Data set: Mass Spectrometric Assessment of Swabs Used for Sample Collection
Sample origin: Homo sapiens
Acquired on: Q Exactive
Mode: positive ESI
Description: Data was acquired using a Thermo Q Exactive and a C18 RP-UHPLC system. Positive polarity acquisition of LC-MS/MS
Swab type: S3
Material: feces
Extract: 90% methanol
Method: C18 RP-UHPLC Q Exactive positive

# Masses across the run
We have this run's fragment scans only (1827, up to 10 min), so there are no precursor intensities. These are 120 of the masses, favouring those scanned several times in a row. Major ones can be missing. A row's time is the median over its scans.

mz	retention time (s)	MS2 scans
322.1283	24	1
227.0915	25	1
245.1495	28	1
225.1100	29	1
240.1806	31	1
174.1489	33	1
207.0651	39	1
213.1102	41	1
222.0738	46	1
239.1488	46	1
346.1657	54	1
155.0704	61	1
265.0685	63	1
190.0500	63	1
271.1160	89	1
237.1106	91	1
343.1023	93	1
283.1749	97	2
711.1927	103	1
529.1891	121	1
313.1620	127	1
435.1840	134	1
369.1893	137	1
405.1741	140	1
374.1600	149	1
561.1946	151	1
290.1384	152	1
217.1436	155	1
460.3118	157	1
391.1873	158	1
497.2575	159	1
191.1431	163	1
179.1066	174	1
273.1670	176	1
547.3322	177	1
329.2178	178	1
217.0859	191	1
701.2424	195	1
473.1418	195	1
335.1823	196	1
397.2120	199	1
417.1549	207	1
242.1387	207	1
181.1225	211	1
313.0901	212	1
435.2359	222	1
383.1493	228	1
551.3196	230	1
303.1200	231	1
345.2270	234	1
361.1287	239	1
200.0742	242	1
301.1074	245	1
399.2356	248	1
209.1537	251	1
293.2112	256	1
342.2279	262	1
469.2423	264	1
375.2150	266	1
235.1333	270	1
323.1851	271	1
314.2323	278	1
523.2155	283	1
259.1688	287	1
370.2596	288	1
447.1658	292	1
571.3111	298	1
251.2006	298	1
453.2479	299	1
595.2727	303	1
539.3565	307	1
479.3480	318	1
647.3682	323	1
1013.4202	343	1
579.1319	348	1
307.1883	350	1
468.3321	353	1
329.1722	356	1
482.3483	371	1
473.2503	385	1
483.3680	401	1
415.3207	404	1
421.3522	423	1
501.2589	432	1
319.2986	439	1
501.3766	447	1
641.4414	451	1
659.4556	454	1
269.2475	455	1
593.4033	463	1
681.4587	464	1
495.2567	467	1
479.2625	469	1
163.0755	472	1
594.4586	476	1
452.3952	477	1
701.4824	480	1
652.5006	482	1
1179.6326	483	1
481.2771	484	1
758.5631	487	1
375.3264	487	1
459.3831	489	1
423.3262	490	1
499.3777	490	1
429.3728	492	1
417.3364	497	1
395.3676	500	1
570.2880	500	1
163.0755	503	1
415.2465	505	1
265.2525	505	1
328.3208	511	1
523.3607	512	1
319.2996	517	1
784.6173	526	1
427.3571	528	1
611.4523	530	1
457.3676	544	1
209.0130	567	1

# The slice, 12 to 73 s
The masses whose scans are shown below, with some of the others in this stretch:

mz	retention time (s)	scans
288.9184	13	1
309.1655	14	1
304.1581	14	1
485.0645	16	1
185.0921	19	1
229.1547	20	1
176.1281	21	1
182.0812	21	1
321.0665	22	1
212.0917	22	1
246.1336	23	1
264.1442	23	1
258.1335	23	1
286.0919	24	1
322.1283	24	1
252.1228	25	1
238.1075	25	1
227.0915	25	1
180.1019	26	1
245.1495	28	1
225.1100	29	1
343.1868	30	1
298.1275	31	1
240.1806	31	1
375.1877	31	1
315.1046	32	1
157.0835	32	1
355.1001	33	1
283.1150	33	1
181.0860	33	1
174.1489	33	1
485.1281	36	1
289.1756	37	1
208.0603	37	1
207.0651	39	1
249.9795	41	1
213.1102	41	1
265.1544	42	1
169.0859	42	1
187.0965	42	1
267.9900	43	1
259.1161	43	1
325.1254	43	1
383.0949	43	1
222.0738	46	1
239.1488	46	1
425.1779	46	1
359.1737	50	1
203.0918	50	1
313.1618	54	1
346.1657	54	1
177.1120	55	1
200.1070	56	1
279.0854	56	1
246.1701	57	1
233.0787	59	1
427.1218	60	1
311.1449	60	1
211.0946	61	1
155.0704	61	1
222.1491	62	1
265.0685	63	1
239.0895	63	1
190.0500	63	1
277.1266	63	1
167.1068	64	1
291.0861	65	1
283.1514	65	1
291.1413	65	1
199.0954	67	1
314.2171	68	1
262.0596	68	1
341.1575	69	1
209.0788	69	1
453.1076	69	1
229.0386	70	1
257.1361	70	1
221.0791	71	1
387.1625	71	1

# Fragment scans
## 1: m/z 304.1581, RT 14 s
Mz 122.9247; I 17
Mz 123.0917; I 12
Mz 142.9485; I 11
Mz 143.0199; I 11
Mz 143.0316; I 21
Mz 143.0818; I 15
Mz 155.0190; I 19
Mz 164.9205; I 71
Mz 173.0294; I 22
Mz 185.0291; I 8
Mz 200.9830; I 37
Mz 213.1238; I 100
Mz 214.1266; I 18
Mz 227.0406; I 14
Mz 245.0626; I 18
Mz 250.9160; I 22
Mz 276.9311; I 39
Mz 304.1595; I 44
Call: Ion formula probably C13H23N2O6+. What was isolated is the M+1 isotope of that ion.

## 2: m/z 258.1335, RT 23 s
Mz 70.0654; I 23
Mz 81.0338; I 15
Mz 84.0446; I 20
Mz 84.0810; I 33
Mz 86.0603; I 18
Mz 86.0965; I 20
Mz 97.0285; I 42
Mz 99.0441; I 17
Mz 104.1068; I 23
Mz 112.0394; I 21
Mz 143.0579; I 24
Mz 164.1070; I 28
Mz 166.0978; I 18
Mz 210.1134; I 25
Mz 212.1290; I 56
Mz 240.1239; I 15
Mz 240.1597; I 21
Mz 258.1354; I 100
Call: The ion is C12H20NO5+.
Peaks: 70.0654 = C4H8N+ | 81.0338 = C5H5O+ | 84.0446 = C4H6NO+ | 84.0810 = C5H10N+ | 86.0603 = C4H8NO+ | 86.0965 = C5H12N+ | 97.0285 = C5H5O2+ | 99.0441 = C5H7O2+ | 104.1068 = C5H14NO+ | 112.0394 = C5H6NO2+ | 164.1070 = C10H14NO+ (C2H6O4 lost) | 210.1134 = C11H16NO3+ (CH4O2 lost) | 212.1290 = C11H18NO3+ (CH2O2 lost) | 240.1239 = C12H18NO4+ (H2O lost) | 258.1354 = C12H20NO5+ precursor

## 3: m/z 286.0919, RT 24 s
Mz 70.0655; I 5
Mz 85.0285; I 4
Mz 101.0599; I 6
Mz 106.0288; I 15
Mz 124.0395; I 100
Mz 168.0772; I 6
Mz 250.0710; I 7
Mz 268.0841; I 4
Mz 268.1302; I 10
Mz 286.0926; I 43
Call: The ion is C12H16NO7+.
Peaks: 70.0655 = C4H8N+ | 85.0285 = C4H5O2+ | 101.0599 = C5H9O2+ | 106.0288 = C6H4NO+ | 124.0395 = C6H6NO2+ | 250.0710 = C12H12NO5+ (2 H2O lost) | 286.0926 = C12H16NO7+ precursor

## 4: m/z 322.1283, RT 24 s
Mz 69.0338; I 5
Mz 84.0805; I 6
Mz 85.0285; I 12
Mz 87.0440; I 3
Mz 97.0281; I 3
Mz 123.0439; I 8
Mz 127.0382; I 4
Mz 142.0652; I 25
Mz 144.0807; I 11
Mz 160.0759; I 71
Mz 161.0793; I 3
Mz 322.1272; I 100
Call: C16H20NO6+; most likely C16H19NO6 as [M+H]+. No structure assigned.
Peaks: 69.0338 = C4H5O+ | 84.0805 = C5H10N+ | 85.0285 = C4H5O2+ | 87.0440 = C4H7O2+ | 97.0281 = C5H5O2+ | 123.0439 = C7H7O2+ | 127.0382 = C6H7O3+ | 142.0652 = C10H8N+ | 144.0807 = C10H10N+ | 160.0759 = C10H10NO+ | 322.1272 = C16H20NO6+ precursor

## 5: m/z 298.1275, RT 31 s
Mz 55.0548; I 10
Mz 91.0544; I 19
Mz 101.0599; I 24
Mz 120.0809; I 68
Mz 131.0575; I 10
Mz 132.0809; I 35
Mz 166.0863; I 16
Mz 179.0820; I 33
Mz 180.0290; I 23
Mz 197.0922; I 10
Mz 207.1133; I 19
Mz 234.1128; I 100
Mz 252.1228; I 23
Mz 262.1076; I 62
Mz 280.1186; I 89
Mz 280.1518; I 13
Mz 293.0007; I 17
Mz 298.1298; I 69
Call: C14H20NO6+; most likely C14H19NO6 as [M+H]+. No structure assigned. Class: Carboxylic acids and derivatives.
Ranked candidates for C14H19NO6 [M+H]+: O=C(O)C(Cc1ccccc1)NCC1(O)OCC(O)C1O (0.24) | O=C(O)C(Cc1ccccc1)NCC(=O)C(O)C(O)CO (0.19) | not listed (0.57)
Peaks: 55.0548 = C4H7+ | 91.0544 = C7H7+ | 101.0599 = C5H9O2+ | 120.0809 = C8H10N+ | 132.0809 = C9H10N+ | 166.0863 = C9H12NO2+ | 180.0290 = C8H6NO4+ | 234.1128 = C13H16NO3+ (CH2O2 + H2O lost) | 252.1228 = C13H18NO4+ (CH2O2 lost) | 262.1076 = C14H16NO4+ (2 H2O lost) | 280.1186 = C14H18NO5+ (H2O lost) | 298.1298 = C14H20NO6+ precursor

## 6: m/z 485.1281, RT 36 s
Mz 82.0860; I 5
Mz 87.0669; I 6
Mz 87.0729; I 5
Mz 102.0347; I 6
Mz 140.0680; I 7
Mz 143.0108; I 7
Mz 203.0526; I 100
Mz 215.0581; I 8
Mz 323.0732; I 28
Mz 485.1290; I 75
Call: C19H26NaO13+; most likely C19H26O13 as [M+Na]+. No structure assigned.
Ranked candidates for C19H26O13 [M+Na]+: O=C(OCC1OC(OC2(CO)OC(CO)C(O)C2O)C(O)C(O)C1O)c1ccccc1O (0.10) | O=C(OCC1OC(OC2(CO)OC(CO)C(O)C2O)C(O)C(O)C1O)c1ccc(O)cc1 (0.06) | not listed (0.84)
Peaks: 143.0108 = C7H4NaO2+ | 203.0526 = C6H12NaO6+ | 323.0732 = C13H16NaO8+ | 485.1290 = C19H26NaO13+ precursor

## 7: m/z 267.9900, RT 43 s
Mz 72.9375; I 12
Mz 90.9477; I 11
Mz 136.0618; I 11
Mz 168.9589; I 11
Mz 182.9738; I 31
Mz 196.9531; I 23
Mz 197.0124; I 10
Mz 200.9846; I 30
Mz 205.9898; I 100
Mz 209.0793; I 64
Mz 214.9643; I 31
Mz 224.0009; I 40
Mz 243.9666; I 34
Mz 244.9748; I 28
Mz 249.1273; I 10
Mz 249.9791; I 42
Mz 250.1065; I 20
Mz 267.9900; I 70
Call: Likely iron adduct ion: FeC9H10NO5+.

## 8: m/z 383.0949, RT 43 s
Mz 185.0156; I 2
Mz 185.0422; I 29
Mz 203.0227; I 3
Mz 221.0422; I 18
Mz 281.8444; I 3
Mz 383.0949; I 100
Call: C15H20NaO10+; most likely C15H20O10 as [M+Na]+. No structure assigned.
Ranked candidates for C15H20O10 [M+Na]+: Glucosyringic acid, COc1cc(C(=O)O)cc(OC)c1OC1OC(CO)C(O)C(O)C1O (0.14) | Benzoic acid + 1O, 2MeO, O-Hex, COc1cc(C(=O)OC2OC(CO)C(O)C(O)C2O)cc(OC)c1O (0.08) | COc1cc(C(=O)OC2OC(CO)C(O)C(O)C2O)cc(O)c1OC (0.03) | not listed (0.75)
Peaks: 185.0422 = C6H10NaO5+ | 221.0422 = C9H10NaO5+ | 383.0949 = C15H20NaO10+ precursor

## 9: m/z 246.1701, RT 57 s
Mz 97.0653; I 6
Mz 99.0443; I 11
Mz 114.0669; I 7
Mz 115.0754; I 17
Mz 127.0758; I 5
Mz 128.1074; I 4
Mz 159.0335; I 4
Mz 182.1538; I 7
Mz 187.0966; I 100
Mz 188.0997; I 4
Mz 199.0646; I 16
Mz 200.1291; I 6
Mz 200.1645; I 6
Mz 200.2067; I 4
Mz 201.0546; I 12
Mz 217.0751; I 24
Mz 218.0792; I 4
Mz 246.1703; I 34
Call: The ion is C12H24NO4+.
Peaks: 97.0653 = C6H9O+ | 99.0443 = C5H7O2+ | 115.0754 = C6H11O2+ | 127.0758 = C7H11O2+ | 128.1074 = C7H14NO+ | 182.1538 = C11H20NO+ (CH2O2 + H2O lost) | 187.0966 = C9H15O4+ (C3H9N lost) | 200.1291 = C10H18NO3+ (C2H6O lost) | 200.1645 = C11H22NO2+ (CH2O2 lost) | 246.1703 = C12H24NO4+ precursor

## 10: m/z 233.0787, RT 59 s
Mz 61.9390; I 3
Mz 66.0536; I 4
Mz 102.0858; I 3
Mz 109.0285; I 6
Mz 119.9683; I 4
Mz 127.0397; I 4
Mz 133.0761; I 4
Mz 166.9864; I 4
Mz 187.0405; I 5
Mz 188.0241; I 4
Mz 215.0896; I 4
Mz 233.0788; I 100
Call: Ion formula probably C11H14NaO4+. This scan alone may not settle the call.

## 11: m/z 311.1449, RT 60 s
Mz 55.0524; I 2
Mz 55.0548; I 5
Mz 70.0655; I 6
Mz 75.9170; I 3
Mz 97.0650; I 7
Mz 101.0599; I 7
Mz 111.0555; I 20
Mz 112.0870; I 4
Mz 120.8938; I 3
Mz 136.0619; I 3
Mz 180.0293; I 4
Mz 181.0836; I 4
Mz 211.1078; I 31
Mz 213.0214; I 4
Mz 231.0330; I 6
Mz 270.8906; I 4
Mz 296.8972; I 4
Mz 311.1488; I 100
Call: Small ions: 136.0619 C5H6N5+, 112.0870 C5H10N3+, 111.0555 C5H7N2O+, 101.0599 C5H9O2+, 97.0650 C6H9O+, 70.0655 C4H8N+, 55.0548 C4H7+. Candidate ion formulas, none certain: C11H23N2O8+, score 0.30. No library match.

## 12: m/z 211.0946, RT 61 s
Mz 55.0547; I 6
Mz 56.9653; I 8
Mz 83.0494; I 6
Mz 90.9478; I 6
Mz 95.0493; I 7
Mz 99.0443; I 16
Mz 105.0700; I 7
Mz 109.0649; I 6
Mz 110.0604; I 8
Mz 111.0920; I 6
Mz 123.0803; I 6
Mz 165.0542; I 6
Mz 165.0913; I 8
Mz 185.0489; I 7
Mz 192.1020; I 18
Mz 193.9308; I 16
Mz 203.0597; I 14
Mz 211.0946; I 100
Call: Ion formula probably C9H16NaO4+. This spectrum alone may not be enough to confirm it.

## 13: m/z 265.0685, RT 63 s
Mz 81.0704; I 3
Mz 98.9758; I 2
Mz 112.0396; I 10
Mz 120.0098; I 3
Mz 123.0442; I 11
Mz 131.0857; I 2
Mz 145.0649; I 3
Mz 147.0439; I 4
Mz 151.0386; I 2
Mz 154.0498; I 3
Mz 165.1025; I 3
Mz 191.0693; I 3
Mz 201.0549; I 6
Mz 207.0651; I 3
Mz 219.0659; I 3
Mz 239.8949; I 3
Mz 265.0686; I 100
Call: Ion formula probably C11H14NaO6+. Another ion of the same compound would help confirm this.

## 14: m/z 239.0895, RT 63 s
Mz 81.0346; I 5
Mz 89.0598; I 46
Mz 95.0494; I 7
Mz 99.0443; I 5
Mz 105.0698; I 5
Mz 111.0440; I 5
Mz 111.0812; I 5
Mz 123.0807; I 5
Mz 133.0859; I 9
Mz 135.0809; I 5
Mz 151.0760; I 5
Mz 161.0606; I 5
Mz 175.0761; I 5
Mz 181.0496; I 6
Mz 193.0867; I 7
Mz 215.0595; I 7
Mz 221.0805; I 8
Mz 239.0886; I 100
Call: C10H16NaO5+; most likely C10H16O5 as [M+Na]+. No structure assigned. This scan alone may not settle the call.
Peaks: 89.0598 = C4H9O2+ | 95.0494 = C6H7O+ | 99.0443 = C5H7O2+ | 105.0698 = C8H9+ | 111.0440 = C6H7O2+ | 111.0812 = C7H11O+ | 123.0807 = C8H11O+ | 135.0809 = C9H11O+ | 151.0760 = C9H11O2+ | 161.0606 = C10H9O2+ | 239.0886 = C10H16NaO5+ precursor

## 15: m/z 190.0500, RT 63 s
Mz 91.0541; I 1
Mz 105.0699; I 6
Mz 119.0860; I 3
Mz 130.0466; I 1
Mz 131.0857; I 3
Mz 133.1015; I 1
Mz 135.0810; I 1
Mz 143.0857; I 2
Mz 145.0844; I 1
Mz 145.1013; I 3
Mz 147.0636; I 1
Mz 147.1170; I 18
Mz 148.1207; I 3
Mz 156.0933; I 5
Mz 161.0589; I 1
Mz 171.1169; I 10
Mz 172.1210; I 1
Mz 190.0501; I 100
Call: Ion formula probably C10H8NO3+. This spectrum alone may not be enough to confirm it.

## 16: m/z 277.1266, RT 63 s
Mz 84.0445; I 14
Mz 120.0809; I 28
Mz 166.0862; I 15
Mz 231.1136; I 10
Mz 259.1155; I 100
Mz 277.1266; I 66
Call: Mass differences fit H2O to 259.1155. Small ions: 120.0809 C8H10N+, 84.0445 C4H6NO+. Formula: undetermined. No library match.

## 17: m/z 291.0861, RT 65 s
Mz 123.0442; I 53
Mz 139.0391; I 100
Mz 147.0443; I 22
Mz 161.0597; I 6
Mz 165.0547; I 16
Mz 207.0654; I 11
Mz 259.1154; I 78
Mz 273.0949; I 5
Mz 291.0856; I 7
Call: [M+H]+ of C15H14O6, probably epicatechin, Oc1cc(O)c2c(c1)OC(c1ccc(O)c(O)c1)C(O)C2. Class: Flavonoids.
Ranked candidates for C15H14O6 [M+H]+: epicatechin, Oc1cc(O)c2c(c1)OC(c1ccc(O)c(O)c1)C(O)C2 (0.81) | not listed (0.19)
Peaks: 123.0442 = C7H7O2+ | 139.0391 = C7H7O3+ | 147.0443 = C9H7O2+ | 161.0597 = C10H9O2+ | 165.0547 = C9H9O3+ | 207.0654 = C11H11O4+ (C4H4O2 lost) | 291.0856 = C15H15O6+ precursor

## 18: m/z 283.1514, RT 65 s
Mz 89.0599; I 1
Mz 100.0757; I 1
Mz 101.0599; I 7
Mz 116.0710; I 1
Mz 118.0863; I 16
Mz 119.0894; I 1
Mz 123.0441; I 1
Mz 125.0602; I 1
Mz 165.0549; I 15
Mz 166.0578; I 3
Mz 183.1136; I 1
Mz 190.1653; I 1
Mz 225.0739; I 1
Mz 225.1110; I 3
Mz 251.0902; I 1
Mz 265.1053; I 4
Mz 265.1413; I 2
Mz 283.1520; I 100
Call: Ion formula probably C13H24NaO5+. This spectrum alone may not be enough to confirm it.

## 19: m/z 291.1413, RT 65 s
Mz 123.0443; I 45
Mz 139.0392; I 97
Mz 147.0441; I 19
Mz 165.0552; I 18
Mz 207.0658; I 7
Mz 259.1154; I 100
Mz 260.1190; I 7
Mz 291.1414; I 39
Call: Ion formula probably C11H24NaO7+. Another ion of the same compound would help confirm this.
Peaks: 123.0443 = C7H7O2+ | 139.0392 = C7H7O3+ | 259.1154 = C10H20NaO6+ (CH4O lost) | 291.1414 = C11H24NaO7+ precursor

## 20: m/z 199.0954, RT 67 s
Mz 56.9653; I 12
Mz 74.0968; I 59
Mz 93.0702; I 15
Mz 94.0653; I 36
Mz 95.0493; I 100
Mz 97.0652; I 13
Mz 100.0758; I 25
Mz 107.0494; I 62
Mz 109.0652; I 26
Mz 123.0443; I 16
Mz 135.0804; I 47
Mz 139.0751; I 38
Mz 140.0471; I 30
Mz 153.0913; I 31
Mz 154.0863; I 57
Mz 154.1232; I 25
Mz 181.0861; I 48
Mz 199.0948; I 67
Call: Mass differences fit H2O to 181.0861, CH2O2 to 153.0913, C2H4O2 to 139.0751, CH2O2 + H2O to 135.0804. Small ions: 154.0863 C8H12NO2+, 135.0804 C9H11O+, 123.0443 C7H7O2+, 109.0652 C7H9O+, 107.0494 C7H7O+, 97.0652 C6H9O+, 95.0493 C6H7O+, 94.0653 C6H8N+, 93.0702 C7H9+. Formula: undetermined. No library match.

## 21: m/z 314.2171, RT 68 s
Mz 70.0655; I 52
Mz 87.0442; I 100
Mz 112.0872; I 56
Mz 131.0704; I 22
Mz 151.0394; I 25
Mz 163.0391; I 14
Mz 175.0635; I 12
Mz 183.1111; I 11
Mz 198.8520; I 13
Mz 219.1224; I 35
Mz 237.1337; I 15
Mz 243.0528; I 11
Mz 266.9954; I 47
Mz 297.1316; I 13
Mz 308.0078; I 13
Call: Small ions: 112.0872 C5H10N3+, 87.0442 C4H7O2+, 70.0655 C4H8N+. Formula: undetermined. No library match.

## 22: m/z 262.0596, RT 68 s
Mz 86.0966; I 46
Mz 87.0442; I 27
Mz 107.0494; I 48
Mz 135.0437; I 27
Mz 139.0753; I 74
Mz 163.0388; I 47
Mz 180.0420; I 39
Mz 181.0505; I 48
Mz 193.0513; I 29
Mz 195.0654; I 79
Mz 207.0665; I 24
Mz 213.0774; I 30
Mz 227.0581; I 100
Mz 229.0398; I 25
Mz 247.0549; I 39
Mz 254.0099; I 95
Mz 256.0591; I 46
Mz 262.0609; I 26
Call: Small ions: 107.0494 C7H7O+, 87.0442 C4H7O2+, 86.0966 C5H12N+. Formula: undetermined. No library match.

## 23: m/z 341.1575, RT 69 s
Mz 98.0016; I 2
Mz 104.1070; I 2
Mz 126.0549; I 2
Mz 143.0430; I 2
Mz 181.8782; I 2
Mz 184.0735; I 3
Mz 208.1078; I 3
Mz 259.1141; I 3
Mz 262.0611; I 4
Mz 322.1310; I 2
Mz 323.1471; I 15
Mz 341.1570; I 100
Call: Mass differences fit H2O to 323.1471. Small ions: 126.0549 C6H8NO2+, 104.1070 C5H14NO+. Formula: undetermined. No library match.

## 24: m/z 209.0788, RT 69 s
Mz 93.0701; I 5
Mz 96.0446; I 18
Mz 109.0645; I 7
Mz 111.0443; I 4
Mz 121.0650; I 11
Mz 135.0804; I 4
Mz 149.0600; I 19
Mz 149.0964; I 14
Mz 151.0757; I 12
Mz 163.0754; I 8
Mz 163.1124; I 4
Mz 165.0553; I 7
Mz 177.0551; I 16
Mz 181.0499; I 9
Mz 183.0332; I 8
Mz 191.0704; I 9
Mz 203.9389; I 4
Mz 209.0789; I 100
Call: Ion formula probably C9H14NaO4+. This scan alone may not settle the call.

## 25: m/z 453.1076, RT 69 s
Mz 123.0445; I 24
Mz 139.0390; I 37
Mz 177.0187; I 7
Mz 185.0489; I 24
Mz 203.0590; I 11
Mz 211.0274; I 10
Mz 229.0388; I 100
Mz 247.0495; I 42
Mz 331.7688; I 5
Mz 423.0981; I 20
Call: Mass differences fit CH2O to 423.0981. Small ions: 139.0390 C7H7O3+, 123.0445 C7H7O2+. Formula: undetermined. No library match.

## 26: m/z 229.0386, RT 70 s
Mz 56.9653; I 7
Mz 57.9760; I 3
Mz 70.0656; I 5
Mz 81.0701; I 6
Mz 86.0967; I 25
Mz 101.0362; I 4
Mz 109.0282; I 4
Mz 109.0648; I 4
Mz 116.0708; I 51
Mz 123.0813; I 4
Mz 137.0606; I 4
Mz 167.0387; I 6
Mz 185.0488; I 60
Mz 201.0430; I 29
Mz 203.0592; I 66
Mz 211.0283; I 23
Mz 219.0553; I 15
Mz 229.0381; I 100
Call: Reads as metal adduct ion. This scan alone may not settle the call.

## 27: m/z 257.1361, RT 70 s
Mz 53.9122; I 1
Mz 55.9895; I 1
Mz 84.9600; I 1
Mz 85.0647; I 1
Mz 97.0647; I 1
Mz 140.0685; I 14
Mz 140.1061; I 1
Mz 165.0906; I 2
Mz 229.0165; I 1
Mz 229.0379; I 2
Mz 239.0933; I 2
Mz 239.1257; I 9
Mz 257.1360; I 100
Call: Mass differences fit H2O to 239.1257. Small ions: 85.0647 C5H9O+. Formula: undetermined. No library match.

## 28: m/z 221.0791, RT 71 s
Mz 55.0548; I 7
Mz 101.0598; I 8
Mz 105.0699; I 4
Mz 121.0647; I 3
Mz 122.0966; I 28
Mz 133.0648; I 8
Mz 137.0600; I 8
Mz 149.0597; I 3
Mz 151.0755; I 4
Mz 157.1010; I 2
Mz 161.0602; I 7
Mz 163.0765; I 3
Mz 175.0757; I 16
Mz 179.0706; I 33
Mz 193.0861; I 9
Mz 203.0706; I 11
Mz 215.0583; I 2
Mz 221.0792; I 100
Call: Small ions: 121.0647 C8H9O+, 105.0699 C8H9+, 101.0598 C5H9O2+, 55.0548 C4H7+. Formula: undetermined. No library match.

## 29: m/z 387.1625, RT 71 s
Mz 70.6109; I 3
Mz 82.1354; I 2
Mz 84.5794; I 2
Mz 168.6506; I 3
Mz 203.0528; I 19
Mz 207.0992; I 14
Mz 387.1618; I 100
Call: C16H28NaO9+; most likely C16H28O9 as [M+Na]+. No structure assigned.
Peaks: 203.0528 = C6H12NaO6+ | 207.0992 = C10H16NaO3+ | 387.1618 = C16H28NaO9+ precursor

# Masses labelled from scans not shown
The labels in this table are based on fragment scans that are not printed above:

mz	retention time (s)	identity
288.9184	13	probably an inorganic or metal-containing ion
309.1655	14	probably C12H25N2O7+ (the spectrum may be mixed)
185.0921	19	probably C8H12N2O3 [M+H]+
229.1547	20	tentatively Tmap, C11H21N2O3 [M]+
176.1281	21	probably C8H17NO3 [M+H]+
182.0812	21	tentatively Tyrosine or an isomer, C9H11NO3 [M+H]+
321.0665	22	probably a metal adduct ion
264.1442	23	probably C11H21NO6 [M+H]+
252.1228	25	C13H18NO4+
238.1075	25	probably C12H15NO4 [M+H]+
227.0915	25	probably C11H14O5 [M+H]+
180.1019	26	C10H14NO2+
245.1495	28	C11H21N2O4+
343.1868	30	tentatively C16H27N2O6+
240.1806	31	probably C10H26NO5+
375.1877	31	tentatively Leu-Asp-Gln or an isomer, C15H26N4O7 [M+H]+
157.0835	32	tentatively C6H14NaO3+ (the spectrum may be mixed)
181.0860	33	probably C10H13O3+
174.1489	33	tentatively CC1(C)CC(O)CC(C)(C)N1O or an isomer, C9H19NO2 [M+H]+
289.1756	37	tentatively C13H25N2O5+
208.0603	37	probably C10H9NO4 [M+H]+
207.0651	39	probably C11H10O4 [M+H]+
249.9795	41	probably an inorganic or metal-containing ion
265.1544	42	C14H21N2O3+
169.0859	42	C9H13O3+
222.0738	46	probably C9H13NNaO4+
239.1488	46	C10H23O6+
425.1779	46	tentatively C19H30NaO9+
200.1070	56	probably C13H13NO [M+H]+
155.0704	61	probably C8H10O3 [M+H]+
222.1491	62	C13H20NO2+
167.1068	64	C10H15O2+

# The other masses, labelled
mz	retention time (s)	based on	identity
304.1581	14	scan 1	perhaps an isotope peak of C13H23N2O6+
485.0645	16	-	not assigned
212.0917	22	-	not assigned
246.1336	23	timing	probably [M+H-H2O]+ of the molecule that gives 264.1442 (C11H21NO6)
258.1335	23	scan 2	C12H20NO5+
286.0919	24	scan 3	C12H16NO7+
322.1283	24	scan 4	probably C16H19NO6 [M+H]+
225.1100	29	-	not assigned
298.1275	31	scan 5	probably C14H19NO6 [M+H]+
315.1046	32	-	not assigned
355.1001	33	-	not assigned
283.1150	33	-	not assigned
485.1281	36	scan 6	probably C19H26O13 [M+Na]+
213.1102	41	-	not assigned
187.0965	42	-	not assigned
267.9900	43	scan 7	probably an iron adduct ion
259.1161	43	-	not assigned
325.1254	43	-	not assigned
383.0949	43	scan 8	probably C15H20O10 [M+Na]+
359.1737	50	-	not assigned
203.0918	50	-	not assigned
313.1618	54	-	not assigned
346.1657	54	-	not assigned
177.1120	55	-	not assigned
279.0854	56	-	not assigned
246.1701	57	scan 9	C12H24NO4+
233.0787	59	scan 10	tentatively C11H14NaO4+
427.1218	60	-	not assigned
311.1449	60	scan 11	not assigned
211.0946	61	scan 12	tentatively C9H16NaO4+
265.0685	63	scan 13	tentatively C11H14NaO6+
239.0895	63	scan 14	probably C10H16O5 [M+Na]+
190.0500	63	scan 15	tentatively C10H8NO3+
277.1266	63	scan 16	not assigned
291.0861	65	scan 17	likely epicatechin, C15H14O6 [M+H]+
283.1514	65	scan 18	tentatively C13H24NaO5+
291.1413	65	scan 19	tentatively C11H24NaO7+
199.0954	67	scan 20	not assigned
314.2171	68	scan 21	not assigned
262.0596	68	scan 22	not assigned
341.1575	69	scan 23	not assigned
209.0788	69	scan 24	tentatively C9H14NaO4+
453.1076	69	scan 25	not assigned
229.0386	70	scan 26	probably a metal adduct ion
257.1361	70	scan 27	not assigned
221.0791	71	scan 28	not assigned
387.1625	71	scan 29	probably C16H28O9 [M+Na]+

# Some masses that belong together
- At 23 s, 2 masses probably come from one molecule, C11H21NO6: 264.1442 [M+H]+ and 246.1336 [M+H-H2O]+.